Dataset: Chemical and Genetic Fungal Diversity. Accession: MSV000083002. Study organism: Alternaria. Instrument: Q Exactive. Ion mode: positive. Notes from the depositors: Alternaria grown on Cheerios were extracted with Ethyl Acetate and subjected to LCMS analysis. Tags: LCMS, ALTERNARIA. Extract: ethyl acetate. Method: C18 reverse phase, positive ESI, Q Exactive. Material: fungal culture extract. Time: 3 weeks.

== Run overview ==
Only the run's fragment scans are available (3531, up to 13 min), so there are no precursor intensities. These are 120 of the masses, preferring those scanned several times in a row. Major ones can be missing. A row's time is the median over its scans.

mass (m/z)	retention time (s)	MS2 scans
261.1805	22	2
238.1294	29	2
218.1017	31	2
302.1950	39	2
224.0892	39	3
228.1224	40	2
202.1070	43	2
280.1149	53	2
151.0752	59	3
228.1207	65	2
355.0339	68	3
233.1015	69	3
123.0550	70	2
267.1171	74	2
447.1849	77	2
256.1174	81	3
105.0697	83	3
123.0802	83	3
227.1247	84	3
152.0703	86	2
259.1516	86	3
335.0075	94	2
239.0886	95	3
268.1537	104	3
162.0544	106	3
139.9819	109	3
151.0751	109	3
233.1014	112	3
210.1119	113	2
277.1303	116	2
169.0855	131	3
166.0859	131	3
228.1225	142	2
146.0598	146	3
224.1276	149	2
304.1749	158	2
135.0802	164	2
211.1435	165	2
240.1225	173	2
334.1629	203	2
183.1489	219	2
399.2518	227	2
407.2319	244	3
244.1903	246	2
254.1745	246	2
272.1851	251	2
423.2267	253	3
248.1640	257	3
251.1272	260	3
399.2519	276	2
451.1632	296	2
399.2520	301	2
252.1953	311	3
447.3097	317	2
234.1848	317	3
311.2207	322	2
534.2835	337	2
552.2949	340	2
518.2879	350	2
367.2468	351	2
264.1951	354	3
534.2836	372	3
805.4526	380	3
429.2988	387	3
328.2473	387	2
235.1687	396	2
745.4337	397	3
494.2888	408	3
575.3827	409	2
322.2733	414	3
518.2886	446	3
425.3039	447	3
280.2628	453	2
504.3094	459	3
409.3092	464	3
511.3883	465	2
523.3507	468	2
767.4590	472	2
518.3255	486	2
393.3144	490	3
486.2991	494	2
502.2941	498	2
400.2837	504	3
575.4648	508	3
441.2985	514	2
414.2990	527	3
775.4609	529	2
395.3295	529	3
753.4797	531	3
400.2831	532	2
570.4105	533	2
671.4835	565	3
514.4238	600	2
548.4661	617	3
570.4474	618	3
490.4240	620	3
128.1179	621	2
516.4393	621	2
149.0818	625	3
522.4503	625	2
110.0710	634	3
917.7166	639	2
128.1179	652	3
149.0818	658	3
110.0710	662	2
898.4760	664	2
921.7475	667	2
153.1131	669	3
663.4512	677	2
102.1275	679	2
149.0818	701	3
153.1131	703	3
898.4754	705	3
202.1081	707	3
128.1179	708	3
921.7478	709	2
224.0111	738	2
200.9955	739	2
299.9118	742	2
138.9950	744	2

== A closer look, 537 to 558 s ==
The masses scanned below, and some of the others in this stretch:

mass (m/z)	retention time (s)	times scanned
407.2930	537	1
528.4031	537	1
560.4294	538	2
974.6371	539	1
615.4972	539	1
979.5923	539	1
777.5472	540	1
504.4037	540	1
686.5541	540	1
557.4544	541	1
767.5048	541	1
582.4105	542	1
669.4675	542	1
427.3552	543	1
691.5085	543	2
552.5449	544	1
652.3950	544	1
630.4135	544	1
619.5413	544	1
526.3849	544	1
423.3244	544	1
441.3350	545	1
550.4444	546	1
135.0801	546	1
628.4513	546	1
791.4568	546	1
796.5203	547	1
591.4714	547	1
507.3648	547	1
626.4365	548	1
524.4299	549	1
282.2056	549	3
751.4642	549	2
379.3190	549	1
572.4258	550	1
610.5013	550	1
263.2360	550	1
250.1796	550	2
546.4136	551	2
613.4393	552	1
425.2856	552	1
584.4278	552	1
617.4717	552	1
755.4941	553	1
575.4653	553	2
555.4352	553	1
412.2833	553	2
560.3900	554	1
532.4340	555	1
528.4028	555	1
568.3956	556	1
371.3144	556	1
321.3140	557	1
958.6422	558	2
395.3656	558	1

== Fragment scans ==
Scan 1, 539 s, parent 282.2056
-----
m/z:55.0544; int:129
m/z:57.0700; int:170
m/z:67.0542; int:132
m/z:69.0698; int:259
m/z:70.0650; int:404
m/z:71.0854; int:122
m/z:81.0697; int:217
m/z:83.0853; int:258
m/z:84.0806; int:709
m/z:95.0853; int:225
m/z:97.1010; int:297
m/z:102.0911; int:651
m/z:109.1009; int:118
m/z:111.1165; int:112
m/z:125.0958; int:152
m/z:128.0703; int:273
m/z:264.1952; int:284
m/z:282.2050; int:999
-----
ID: [M+H]+ of C16H27NO3; a weak lead is CC=CCCCCC(=O)C(C)C(=O)N1CCCC1CO or something close to it. Likely class: Pyrrolidines.
Peak assignments:
- 55.0544 = C4H7+
- 57.0700 = C4H9+
- 67.0542 = C5H7+
- 69.0698 = C5H9+
- 70.0650 = C4H8N+
- 71.0854 = C5H11+
- 81.0697 = C6H9+
- 83.0853 = C6H11+
- 84.0806 = C5H10N+
- 95.0853 = C7H11+
- 97.1010 = C7H13+
- 102.0911 = C5H12NO+
- 109.1009 = C8H13+
- 111.1165 = C8H15+
- 125.0958 = C8H13O+
- 128.0703 = C6H10NO2+
- 264.1952 = C16H26NO2+
- 282.2050 = C16H28NO3+ (precursor)
Candidates for C16H27NO3 [M+H]+, with the chance of each:
- CC=CCCCCC(=O)C(C)C(=O)N1CCCC1CO: 0.25
- other: 0.75

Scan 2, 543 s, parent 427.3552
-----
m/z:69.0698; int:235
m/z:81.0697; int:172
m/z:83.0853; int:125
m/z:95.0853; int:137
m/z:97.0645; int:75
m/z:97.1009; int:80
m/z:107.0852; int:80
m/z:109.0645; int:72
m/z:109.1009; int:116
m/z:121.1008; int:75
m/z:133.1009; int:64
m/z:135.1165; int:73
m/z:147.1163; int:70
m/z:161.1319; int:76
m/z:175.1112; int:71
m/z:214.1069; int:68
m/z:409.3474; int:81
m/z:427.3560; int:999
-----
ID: Ion C29H47O2+, likely [M+H]+ of C29H46O2; structure open.
Peak assignments:
- 69.0698 = C5H9+
- 81.0697 = C6H9+
- 83.0853 = C6H11+
- 95.0853 = C7H11+
- 97.0645 = C6H9O+
- 97.1009 = C7H13+
- 107.0852 = C8H11+
- 109.0645 = C7H9O+
- 109.1009 = C8H13+
- 121.1008 = C9H13+
- 133.1009 = C10H13+
- 135.1165 = C10H15+
- 147.1163 = C11H15+
- 161.1319 = C12H17+
- 175.1112 = C12H15O+
- 427.3560 = C29H47O2+ (precursor)

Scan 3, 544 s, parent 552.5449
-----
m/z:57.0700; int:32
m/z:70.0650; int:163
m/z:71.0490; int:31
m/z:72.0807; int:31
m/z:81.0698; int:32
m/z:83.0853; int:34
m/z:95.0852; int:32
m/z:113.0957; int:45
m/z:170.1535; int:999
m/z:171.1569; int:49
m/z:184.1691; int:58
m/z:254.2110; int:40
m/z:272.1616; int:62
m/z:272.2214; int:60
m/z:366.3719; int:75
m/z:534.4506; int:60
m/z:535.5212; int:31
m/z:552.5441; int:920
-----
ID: Tentative composition C34H70N3O2+.
Peak assignments:
- 70.0650 = C4H8N+
- 113.0957 = C7H13O+
- 170.1535 = C10H20NO+
- 184.1691 = C11H22NO+
- 366.3719 = C24H48NO+
- 552.5441 = C34H70N3O2+ (precursor)

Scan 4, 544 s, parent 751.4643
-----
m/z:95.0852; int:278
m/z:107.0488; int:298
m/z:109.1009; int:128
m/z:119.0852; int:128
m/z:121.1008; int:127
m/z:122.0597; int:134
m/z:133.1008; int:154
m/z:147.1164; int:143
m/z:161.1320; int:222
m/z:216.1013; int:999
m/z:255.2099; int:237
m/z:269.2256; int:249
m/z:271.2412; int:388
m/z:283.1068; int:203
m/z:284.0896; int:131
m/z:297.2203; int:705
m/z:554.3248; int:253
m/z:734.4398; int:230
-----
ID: Mass differences fit NH3 to 734.4398. By mass alone: 161.1320 C12H17+, 147.1164 C11H15+, 133.1008 C10H13+, 122.0597 C7H8NO+, 121.1008 C9H13+, 119.0852 C9H11+, 109.1009 C8H13+, 107.0488 C7H7O+, 95.0852 C7H11+. Tentative formulas, best first: C45H64N2NaO6+, score 0.13; C47H63N2O6+, score 0.09. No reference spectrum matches.

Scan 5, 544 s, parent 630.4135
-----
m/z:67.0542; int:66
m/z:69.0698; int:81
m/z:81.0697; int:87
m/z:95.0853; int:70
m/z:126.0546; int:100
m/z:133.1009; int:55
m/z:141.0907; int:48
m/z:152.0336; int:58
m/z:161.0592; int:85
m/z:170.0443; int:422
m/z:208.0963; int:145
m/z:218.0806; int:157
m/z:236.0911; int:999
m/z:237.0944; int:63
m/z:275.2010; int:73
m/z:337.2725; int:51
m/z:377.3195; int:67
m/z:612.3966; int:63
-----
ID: Tentative formulas, best first: C40H56NO5+, score 0.51. If C40H56NO5+: assigned product ions: 377.3195 C28H41+, 337.2725 C21H37O3+, 236.0911 C12H14NO4+, 218.0806 C12H12NO3+, 208.0963 C11H14NO3+, 170.0443 C7H8NO4+, 161.0592 C10H9O2+, 152.0336 C7H6NO3+, 141.0907 C8H13O2+, 133.1009 C10H13+, 126.0546 C6H8NO2+, 95.0853 C7H11+, 81.0697 C6H9+, 69.0698 C5H9+, 67.0542 C5H7+. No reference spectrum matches.

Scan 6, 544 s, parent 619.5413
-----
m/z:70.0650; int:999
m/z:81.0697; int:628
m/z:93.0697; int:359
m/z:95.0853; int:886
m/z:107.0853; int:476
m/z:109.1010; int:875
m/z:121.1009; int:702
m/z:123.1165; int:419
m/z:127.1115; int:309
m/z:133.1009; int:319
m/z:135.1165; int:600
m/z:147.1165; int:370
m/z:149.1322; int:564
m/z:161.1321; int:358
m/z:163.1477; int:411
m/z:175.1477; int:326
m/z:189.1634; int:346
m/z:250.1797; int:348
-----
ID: By mass alone: 163.1477 C12H19+, 161.1321 C12H17+, 149.1322 C11H17+, 147.1165 C11H15+, 135.1165 C10H15+, 133.1009 C10H13+, 127.1115 C8H15O+, 123.1165 C9H15+, 121.1009 C9H13+, 109.1010 C8H13+, 107.0853 C8H11+, 95.0853 C7H11+, 93.0697 C7H9+, 81.0697 C6H9+, 70.0650 C4H8N+. Often a marker: 70.0650 (proline immonium); isomers are possible. Tentative formulas, best first: C38H71N2O4+, score 0.12. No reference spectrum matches.

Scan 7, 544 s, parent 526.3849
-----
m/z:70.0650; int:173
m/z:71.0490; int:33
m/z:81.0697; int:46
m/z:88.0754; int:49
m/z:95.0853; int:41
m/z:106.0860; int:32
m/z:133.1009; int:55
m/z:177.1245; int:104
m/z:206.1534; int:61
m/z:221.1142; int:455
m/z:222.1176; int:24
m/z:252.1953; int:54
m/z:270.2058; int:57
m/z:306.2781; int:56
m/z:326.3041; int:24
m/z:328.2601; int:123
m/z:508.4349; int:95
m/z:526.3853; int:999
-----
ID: Tentative composition C31H53NNaO4+. Another ion of the same compound would help confirm this.
Peak assignments:
- 70.0650 = C4H8N+
- 71.0490 = C4H7O+
- 81.0697 = C6H9+
- 88.0754 = C4H10NO+
- 95.0853 = C7H11+
- 106.0860 = C4H12NO2+
- 133.1009 = C10H13+
- 177.1245 = C10H18NaO+
- 206.1534 = C13H20NO+
- 221.1142 = C11H18NaO3+
- 252.1953 = C15H26NO2+
- 270.2058 = C15H28NO3+
- 306.2781 = C20H36NO+
- 326.3041 = C20H40NO2+
- 328.2601 = C20H35NNaO+
- 526.3853 = C31H53NNaO4+ (precursor)

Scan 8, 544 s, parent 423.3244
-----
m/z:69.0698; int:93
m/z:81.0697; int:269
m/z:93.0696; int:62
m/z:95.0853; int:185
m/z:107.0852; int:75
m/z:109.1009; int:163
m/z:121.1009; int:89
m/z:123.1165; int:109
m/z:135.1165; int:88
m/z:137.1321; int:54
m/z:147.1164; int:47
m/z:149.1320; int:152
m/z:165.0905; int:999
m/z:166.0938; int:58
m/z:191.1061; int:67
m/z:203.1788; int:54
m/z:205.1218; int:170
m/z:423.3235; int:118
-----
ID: The ion is C29H43O2+.
Peak assignments:
- 69.0698 = C5H9+
- 81.0697 = C6H9+
- 93.0696 = C7H9+
- 95.0853 = C7H11+
- 107.0852 = C8H11+
- 109.1009 = C8H13+
- 121.1009 = C9H13+
- 123.1165 = C9H15+
- 135.1165 = C10H15+
- 137.1321 = C10H17+
- 147.1164 = C11H15+
- 149.1320 = C11H17+
- 165.0905 = C10H13O2+
- 191.1061 = C12H15O2+
- 203.1788 = C15H23+
- 205.1218 = C13H17O2+
- 423.3235 = C29H43O2+ (precursor)

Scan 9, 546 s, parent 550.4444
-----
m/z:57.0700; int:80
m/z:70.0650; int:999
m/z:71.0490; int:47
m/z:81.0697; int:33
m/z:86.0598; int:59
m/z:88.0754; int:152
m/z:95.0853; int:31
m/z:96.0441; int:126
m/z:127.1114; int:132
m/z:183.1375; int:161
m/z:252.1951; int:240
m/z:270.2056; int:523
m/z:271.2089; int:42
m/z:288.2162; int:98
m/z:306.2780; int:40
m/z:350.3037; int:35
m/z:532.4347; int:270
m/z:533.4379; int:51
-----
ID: Ion C33H60NO5+, likely [M+H]+ of C33H59NO5; structure open.
Peak assignments:
- 57.0700 = C4H9+
- 70.0650 = C4H8N+
- 71.0490 = C4H7O+
- 86.0598 = C4H8NO+
- 88.0754 = C4H10NO+
- 96.0441 = C5H6NO+
- 127.1114 = C8H15O+
- 183.1375 = C11H19O2+
- 252.1951 = C15H26NO2+
- 270.2056 = C15H28NO3+
- 288.2162 = C15H30NO4+
- 306.2780 = C20H36NO+
- 532.4347 = C33H58NO4+

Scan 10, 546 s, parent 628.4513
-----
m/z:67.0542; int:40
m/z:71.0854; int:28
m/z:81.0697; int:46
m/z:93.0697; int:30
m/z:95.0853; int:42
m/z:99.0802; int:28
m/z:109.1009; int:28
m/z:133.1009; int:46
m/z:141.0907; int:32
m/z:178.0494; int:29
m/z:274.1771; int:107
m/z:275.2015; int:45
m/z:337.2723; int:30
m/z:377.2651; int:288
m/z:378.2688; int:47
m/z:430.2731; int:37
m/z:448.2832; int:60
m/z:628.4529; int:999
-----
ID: By mass alone: 141.0907 C8H13O2+, 133.1009 C10H13+, 109.1009 C8H13+, 99.0802 C6H11O+, 95.0853 C7H11+, 93.0697 C7H9+, 81.0697 C6H9+, 71.0854 C5H11+, 67.0542 C5H7+. No confident formula. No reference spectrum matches.

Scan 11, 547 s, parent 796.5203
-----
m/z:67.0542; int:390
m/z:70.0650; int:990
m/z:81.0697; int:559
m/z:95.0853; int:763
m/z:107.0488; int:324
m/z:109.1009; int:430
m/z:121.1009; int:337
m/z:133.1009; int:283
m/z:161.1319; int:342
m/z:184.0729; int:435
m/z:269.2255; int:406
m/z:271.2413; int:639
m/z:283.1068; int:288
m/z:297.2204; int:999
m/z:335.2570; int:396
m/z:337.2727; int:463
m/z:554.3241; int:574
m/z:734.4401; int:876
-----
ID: By mass alone: 161.1319 C12H17+, 133.1009 C10H13+, 121.1009 C9H13+, 109.1009 C8H13+, 107.0488 C7H7O+, 95.0853 C7H11+, 81.0697 C6H9+, 70.0650 C4H8N+, 67.0542 C5H7+. Often a marker: 70.0650 (proline immonium); isomers are possible. No confident formula. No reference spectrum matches.

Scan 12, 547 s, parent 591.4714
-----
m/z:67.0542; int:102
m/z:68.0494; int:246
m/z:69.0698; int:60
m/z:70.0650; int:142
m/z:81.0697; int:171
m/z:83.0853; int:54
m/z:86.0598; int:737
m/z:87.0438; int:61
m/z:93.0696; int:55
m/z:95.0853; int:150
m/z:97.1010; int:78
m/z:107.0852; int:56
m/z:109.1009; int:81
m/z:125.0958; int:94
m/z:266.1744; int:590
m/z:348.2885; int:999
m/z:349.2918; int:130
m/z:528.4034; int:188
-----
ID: The ion is C35H63N2O5+. Another ion of the same compound would help confirm this.
Peak assignments:
- 67.0542 = C5H7+
- 68.0494 = C4H6N+
- 69.0698 = C5H9+
- 70.0650 = C4H8N+
- 81.0697 = C6H9+
- 83.0853 = C6H11+
- 86.0598 = C4H8NO+
- 87.0438 = C4H7O2+
- 93.0696 = C7H9+
- 95.0853 = C7H11+
- 97.1010 = C7H13+
- 107.0852 = C8H11+
- 109.1009 = C8H13+
- 125.0958 = C8H13O+
- 266.1744 = C15H24NO3+
- 348.2885 = C22H38NO2+
- 528.4034 = C33H54NO4+

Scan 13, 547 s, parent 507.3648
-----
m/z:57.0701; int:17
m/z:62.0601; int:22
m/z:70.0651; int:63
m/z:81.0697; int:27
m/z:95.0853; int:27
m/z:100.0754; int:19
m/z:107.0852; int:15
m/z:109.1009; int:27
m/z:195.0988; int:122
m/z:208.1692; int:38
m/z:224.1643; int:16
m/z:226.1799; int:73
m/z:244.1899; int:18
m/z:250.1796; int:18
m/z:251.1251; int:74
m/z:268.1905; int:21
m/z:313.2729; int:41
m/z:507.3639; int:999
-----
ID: By mass alone: 109.1009 C8H13+, 107.0852 C8H11+, 100.0754 C5H10NO+, 95.0853 C7H11+, 81.0697 C6H9+, 70.0651 C4H8N+, 62.0601 C2H8NO+, 57.0701 C4H9+. Often a marker: 70.0651 (proline immonium); isomers are possible. No confident formula. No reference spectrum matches.

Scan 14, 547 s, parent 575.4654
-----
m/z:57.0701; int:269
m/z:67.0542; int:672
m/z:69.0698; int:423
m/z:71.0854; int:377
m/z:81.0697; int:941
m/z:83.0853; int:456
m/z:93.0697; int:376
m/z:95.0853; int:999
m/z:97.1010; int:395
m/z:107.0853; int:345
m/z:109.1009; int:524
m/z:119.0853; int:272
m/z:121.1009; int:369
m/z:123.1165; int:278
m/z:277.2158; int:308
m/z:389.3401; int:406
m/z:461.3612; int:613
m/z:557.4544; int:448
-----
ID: Tentative composition C36H63O5+.
Peak assignments:
- 57.0701 = C4H9+
- 67.0542 = C5H7+
- 69.0698 = C5H9+
- 71.0854 = C5H11+
- 81.0697 = C6H9+
- 83.0853 = C6H11+
- 93.0697 = C7H9+
- 95.0853 = C7H11+
- 97.1010 = C7H13+
- 107.0853 = C8H11+
- 109.1009 = C8H13+
- 119.0853 = C9H11+
- 121.1009 = C9H13+
- 123.1165 = C9H15+
- 277.2158 = C18H29O2+
- 389.3401 = C26H45O2+
- 461.3612 = C29H49O4+
- 557.4544 = C36H61O4+

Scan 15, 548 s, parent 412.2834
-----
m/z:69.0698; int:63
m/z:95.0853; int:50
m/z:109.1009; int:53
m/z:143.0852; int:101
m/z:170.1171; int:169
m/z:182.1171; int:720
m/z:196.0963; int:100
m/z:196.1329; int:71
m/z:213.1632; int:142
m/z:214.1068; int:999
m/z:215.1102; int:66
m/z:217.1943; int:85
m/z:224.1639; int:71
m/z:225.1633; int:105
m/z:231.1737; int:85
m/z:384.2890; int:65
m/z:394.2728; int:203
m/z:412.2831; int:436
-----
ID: The ion is C26H38NO3+. Likely class: Prenol lipids.
Peak assignments:
- 69.0698 = C5H9+
- 95.0853 = C7H11+
- 109.1009 = C8H13+
- 143.0852 = C11H11+
- 170.1171 = C9H16NO2+
- 182.1171 = C10H16NO2+
- 196.0963 = C10H14NO3+
- 196.1329 = C11H18NO2+
- 213.1632 = C16H21+
- 217.1943 = C16H25+
- 224.1639 = C13H22NO2+
- 225.1633 = C17H21+
- 231.1737 = C16H23O+
- 384.2890 = C25H38NO2+
- 394.2728 = C26H36NO2+
- 412.2831 = C26H38NO3+ (precursor)

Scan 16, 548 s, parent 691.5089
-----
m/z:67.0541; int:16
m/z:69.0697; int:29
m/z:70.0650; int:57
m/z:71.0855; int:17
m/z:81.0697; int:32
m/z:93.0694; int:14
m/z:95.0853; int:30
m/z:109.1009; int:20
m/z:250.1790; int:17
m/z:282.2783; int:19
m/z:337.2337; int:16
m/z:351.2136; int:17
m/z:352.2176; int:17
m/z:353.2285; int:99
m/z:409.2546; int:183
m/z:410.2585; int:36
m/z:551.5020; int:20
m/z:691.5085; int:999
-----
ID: By mass alone: 109.1009 C8H13+, 95.0853 C7H11+, 93.0694 C7H9+, 81.0697 C6H9+, 71.0855 C5H11+, 70.0650 C4H8N+, 69.0697 C5H9+, 67.0541 C5H7+. Often a marker: 70.0650 (proline immonium); isomers are possible. No confident formula. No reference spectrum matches.

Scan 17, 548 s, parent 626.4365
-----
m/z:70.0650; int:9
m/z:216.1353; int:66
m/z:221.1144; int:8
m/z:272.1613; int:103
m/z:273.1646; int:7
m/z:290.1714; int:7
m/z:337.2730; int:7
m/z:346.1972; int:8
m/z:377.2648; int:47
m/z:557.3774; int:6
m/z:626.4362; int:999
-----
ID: Tentative composition C36H61NNaO6+. Another ion of the same compound would help confirm this.
Peak assignments:
- 70.0650 = C4H8N+
- 216.1353 = C12H19NNaO+
- 221.1144 = C11H18NaO3+
- 272.1613 = C15H23NNaO2+
- 290.1714 = C15H25NNaO3+
- 337.2730 = C21H37O3+
- 346.1972 = C18H29NNaO4+
- 377.2648 = C21H38NaO4+
- 626.4362 = C36H61NNaO6+ (precursor)

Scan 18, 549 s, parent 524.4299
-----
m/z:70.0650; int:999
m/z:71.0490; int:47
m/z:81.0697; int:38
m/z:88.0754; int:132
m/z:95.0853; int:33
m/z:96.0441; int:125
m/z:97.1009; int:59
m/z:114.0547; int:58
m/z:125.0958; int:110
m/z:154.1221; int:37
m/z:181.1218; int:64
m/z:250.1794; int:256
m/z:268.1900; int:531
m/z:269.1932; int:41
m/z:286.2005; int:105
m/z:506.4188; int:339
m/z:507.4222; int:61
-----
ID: Ion C31H58NO5+, likely [M+H]+ of C31H57NO5; structure open.
Peak assignments:
- 70.0650 = C4H8N+
- 71.0490 = C4H7O+
- 88.0754 = C4H10NO+
- 96.0441 = C5H6NO+
- 97.1009 = C7H13+
- 114.0547 = C5H8NO2+
- 125.0958 = C8H13O+
- 181.1218 = C11H17O2+
- 250.1794 = C15H24NO2+
- 268.1900 = C15H26NO3+
- 286.2005 = C15H28NO4+
- 506.4188 = C31H56NO4+

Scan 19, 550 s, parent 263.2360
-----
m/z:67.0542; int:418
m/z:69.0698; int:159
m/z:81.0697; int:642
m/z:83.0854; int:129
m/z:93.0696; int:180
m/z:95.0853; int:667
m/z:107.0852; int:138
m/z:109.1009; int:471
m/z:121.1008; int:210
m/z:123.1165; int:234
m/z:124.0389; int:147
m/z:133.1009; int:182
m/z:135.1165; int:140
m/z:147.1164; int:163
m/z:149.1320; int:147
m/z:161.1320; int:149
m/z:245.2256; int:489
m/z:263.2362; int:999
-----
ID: [M+H]+, C18H30O, CC(C)(C)c1cc(C(C)(C)C)c(O)c(C(C)(C)C)c1, 2,4,6-Tri-tert-butylphenol [level 2]. Class: Benzene and substituted derivatives.
Peak assignments:
- 67.0542 = C5H7+
- 69.0698 = C5H9+
- 81.0697 = C6H9+
- 83.0854 = C6H11+
- 93.0696 = C7H9+
- 95.0853 = C7H11+
- 107.0852 = C8H11+
- 109.1009 = C8H13+
- 121.1008 = C9H13+
- 123.1165 = C9H15+
- 133.1009 = C10H13+
- 135.1165 = C10H15+
- 147.1164 = C11H15+
- 149.1320 = C11H17+
- 161.1320 = C12H17+
- 245.2256 = C18H29+
- 263.2362 = C18H31O+ (precursor)

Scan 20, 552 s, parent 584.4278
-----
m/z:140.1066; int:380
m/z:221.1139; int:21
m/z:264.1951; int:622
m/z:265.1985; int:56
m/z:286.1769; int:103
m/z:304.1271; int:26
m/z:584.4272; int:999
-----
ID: Ion C34H59NNaO5+, likely [M+Na]+ of C34H59NO5; structure open. Another ion of the same compound would help confirm this.
Peak assignments:
- 140.1066 = C8H14NO+
- 264.1951 = C16H26NO2+
- 286.1769 = C16H25NNaO2+
- 584.4272 = C34H59NNaO5+ (precursor)

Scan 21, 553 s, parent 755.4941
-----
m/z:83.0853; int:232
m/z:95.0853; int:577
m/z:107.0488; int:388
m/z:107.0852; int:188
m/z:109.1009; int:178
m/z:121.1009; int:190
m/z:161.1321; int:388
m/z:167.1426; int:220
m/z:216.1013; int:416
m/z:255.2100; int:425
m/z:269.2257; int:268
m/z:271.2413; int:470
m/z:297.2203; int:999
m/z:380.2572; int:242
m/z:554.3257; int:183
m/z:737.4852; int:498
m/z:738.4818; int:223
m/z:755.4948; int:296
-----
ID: Mass differences fit H2O to 737.4852. By mass alone: 167.1426 C11H19O+, 161.1321 C12H17+, 121.1009 C9H13+, 109.1009 C8H13+, 107.0852 C8H11+, 107.0488 C7H7O+, 95.0853 C7H11+, 83.0853 C6H11+. Tentative formulas, best first: C42H67N4O8+, score 0.30. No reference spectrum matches.

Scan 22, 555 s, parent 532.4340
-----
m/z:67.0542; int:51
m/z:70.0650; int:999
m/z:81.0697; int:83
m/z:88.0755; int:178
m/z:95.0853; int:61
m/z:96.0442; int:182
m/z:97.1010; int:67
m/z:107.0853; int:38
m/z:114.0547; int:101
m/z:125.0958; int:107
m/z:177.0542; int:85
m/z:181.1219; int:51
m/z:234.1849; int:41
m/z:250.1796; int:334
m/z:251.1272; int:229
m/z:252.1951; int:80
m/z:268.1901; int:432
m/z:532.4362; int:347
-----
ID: The ion is C33H58NO4+.
Peak assignments:
- 67.0542 = C5H7+
- 70.0650 = C4H8N+
- 81.0697 = C6H9+
- 88.0755 = C4H10NO+
- 95.0853 = C7H11+
- 96.0442 = C5H6NO+
- 97.1010 = C7H13+
- 114.0547 = C5H8NO2+
- 125.0958 = C8H13O+
- 177.0542 = C10H9O3+
- 181.1219 = C11H17O2+
- 234.1849 = C15H24NO+
- 250.1796 = C15H24NO2+
- 251.1272 = C14H19O4+
- 252.1951 = C15H26NO2+
- 268.1901 = C15H26NO3+
- 532.4362 = C33H58NO4+ (precursor)

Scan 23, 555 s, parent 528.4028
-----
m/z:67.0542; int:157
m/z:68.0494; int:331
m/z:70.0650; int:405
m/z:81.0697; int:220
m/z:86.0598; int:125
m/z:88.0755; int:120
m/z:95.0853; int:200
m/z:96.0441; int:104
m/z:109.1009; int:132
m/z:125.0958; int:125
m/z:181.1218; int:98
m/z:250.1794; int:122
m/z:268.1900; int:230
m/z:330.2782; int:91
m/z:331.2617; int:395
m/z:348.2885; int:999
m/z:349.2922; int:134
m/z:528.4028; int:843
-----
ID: The ion is C33H54NO4+.
Peak assignments:
- 67.0542 = C5H7+
- 68.0494 = C4H6N+
- 70.0650 = C4H8N+
- 81.0697 = C6H9+
- 86.0598 = C4H8NO+
- 88.0755 = C4H10NO+
- 95.0853 = C7H11+
- 96.0441 = C5H6NO+
- 109.1009 = C8H13+
- 125.0958 = C8H13O+
- 181.1218 = C11H17O2+
- 250.1794 = C15H24NO2+
- 268.1900 = C15H26NO3+
- 330.2782 = C22H36NO+
- 331.2617 = C22H35O2+
- 348.2885 = C22H38NO2+
- 528.4028 = C33H54NO4+ (precursor)

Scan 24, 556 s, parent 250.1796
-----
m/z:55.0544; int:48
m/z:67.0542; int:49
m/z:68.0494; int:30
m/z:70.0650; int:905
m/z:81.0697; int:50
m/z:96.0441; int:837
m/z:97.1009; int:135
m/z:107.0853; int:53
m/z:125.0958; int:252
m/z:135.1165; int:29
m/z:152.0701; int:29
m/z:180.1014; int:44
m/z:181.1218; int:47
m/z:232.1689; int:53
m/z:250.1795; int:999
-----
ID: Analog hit: *N1C=CCC1 with * = one 11:1;O3 acyl chain | [M+H-H2O]+ | delta -15.9949 | -O. (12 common, 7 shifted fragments) That gives C15H24NO2+. The link is tentative.
Peak assignments:
- 55.0544 = C4H7+
- 67.0542 = C5H7+
- 68.0494 = C4H6N+
- 70.0650 = C4H8N+
- 81.0697 = C6H9+
- 96.0441 = C5H6NO+
- 97.1009 = C7H13+
- 107.0853 = C8H11+
- 125.0958 = C8H13O+
- 135.1165 = C10H15+
- 152.0701 = C8H10NO2+
- 180.1014 = C10H14NO2+
- 181.1218 = C11H17O2+
- 232.1689 = C15H22NO+
- 250.1795 = C15H24NO2+ (precursor)

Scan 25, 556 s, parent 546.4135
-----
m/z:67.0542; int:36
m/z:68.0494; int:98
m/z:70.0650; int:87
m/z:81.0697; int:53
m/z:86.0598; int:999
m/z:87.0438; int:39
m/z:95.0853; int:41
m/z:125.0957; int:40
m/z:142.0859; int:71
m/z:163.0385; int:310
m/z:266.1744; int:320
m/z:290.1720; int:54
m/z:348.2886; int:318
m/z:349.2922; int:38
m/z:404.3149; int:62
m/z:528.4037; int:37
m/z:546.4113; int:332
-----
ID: Elutes with scan 18, and the two masses fit one molecule, C31H57NO5, as [M+H]+ there and [M+Na]+ here. From this scan alone: The ion is C33H56NO5+.
Peak assignments:
- 68.0494 = C4H6N+
- 70.0650 = C4H8N+
- 81.0697 = C6H9+
- 86.0598 = C4H8NO+
- 95.0853 = C7H11+
- 142.0859 = C7H12NO2+
- 163.0385 = C9H7O3+
- 266.1744 = C15H24NO3+
- 348.2886 = C22H38NO2+
- 404.3149 = C25H42NO3+
- 546.4113 = C33H56NO5+ (precursor)

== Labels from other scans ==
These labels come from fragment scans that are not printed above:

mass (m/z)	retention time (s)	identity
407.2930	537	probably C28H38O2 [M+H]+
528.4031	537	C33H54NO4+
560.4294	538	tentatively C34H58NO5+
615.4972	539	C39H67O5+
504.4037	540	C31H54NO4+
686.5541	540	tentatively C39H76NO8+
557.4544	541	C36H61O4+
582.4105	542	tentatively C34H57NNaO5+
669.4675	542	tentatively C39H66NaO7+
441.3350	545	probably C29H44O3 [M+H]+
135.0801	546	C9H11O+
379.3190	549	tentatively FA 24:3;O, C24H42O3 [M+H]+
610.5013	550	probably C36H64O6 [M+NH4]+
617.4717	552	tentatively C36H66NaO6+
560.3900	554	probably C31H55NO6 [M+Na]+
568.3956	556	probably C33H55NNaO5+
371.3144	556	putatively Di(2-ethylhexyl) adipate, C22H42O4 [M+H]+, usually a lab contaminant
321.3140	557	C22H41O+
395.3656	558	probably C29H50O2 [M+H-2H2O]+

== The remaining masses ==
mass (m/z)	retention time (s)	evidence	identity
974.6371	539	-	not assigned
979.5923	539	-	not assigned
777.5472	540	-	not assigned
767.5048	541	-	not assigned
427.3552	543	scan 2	probably C29H46O2 [M+H]+
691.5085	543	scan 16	not assigned
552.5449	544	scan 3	tentatively C34H70N3O2+
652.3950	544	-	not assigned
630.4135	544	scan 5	not assigned
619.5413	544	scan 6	not assigned
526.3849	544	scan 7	tentatively C31H53NNaO4+
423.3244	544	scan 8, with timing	probably [M+H-H2O]+ of the molecule that gives 441.3350 (C29H44O3)
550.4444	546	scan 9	probably C33H59NO5 [M+H]+
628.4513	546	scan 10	not assigned
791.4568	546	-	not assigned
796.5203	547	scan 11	not assigned
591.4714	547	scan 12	probably C35H63N2O5+
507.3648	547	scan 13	not assigned
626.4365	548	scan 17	tentatively C36H61NNaO6+
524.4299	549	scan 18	probably C31H57NO5 [M+H]+
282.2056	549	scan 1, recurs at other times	tentatively CC=CCCCCC(=O)C(C)C(=O)N1CCCC1CO or an isomer, C16H27NO3 [M+H]+ (perhaps background, or a peak's tail)
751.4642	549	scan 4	not assigned
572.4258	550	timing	probably [M+Na]+ of the molecule that gives 550.4444 (C33H59NO5)
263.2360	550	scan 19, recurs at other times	putatively 2,4,6-Tri-tert-butylphenol, C18H30O [M+H]+, usually a lab contaminant (perhaps background, or a peak's tail)
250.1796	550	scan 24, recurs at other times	C15H24NO2+ (perhaps background, or a peak's tail)
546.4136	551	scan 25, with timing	C33H56NO5+, though it may just be [M+Na]+ of the molecule that gives 524.4299 (C31H57NO5)
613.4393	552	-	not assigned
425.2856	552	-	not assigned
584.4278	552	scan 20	probably C34H59NO5 [M+Na]+
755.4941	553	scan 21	not assigned
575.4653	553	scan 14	tentatively C36H63O5+
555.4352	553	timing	probably [M+NH4]+ of the molecule that gives 560.3900 (C31H55NO6)
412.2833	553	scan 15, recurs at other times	C26H38NO3+ (perhaps background, or a peak's tail)
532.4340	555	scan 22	C33H58NO4+
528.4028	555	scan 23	C33H54NO4+
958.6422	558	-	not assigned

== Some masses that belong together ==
- At 545 s, 2 masses probably come from one molecule, C29H44O3: 441.3350 [M+H]+ and 423.3244 [M+H-H2O]+.
- At 546 s, 2 masses probably come from one molecule, C33H59NO5: 550.4444 [M+H]+ and 572.4258 [M+Na]+.
- At 554 s, 2 masses probably come from one molecule, C31H55NO6: 560.3900 [M+Na]+ and 555.4352 [M+NH4]+.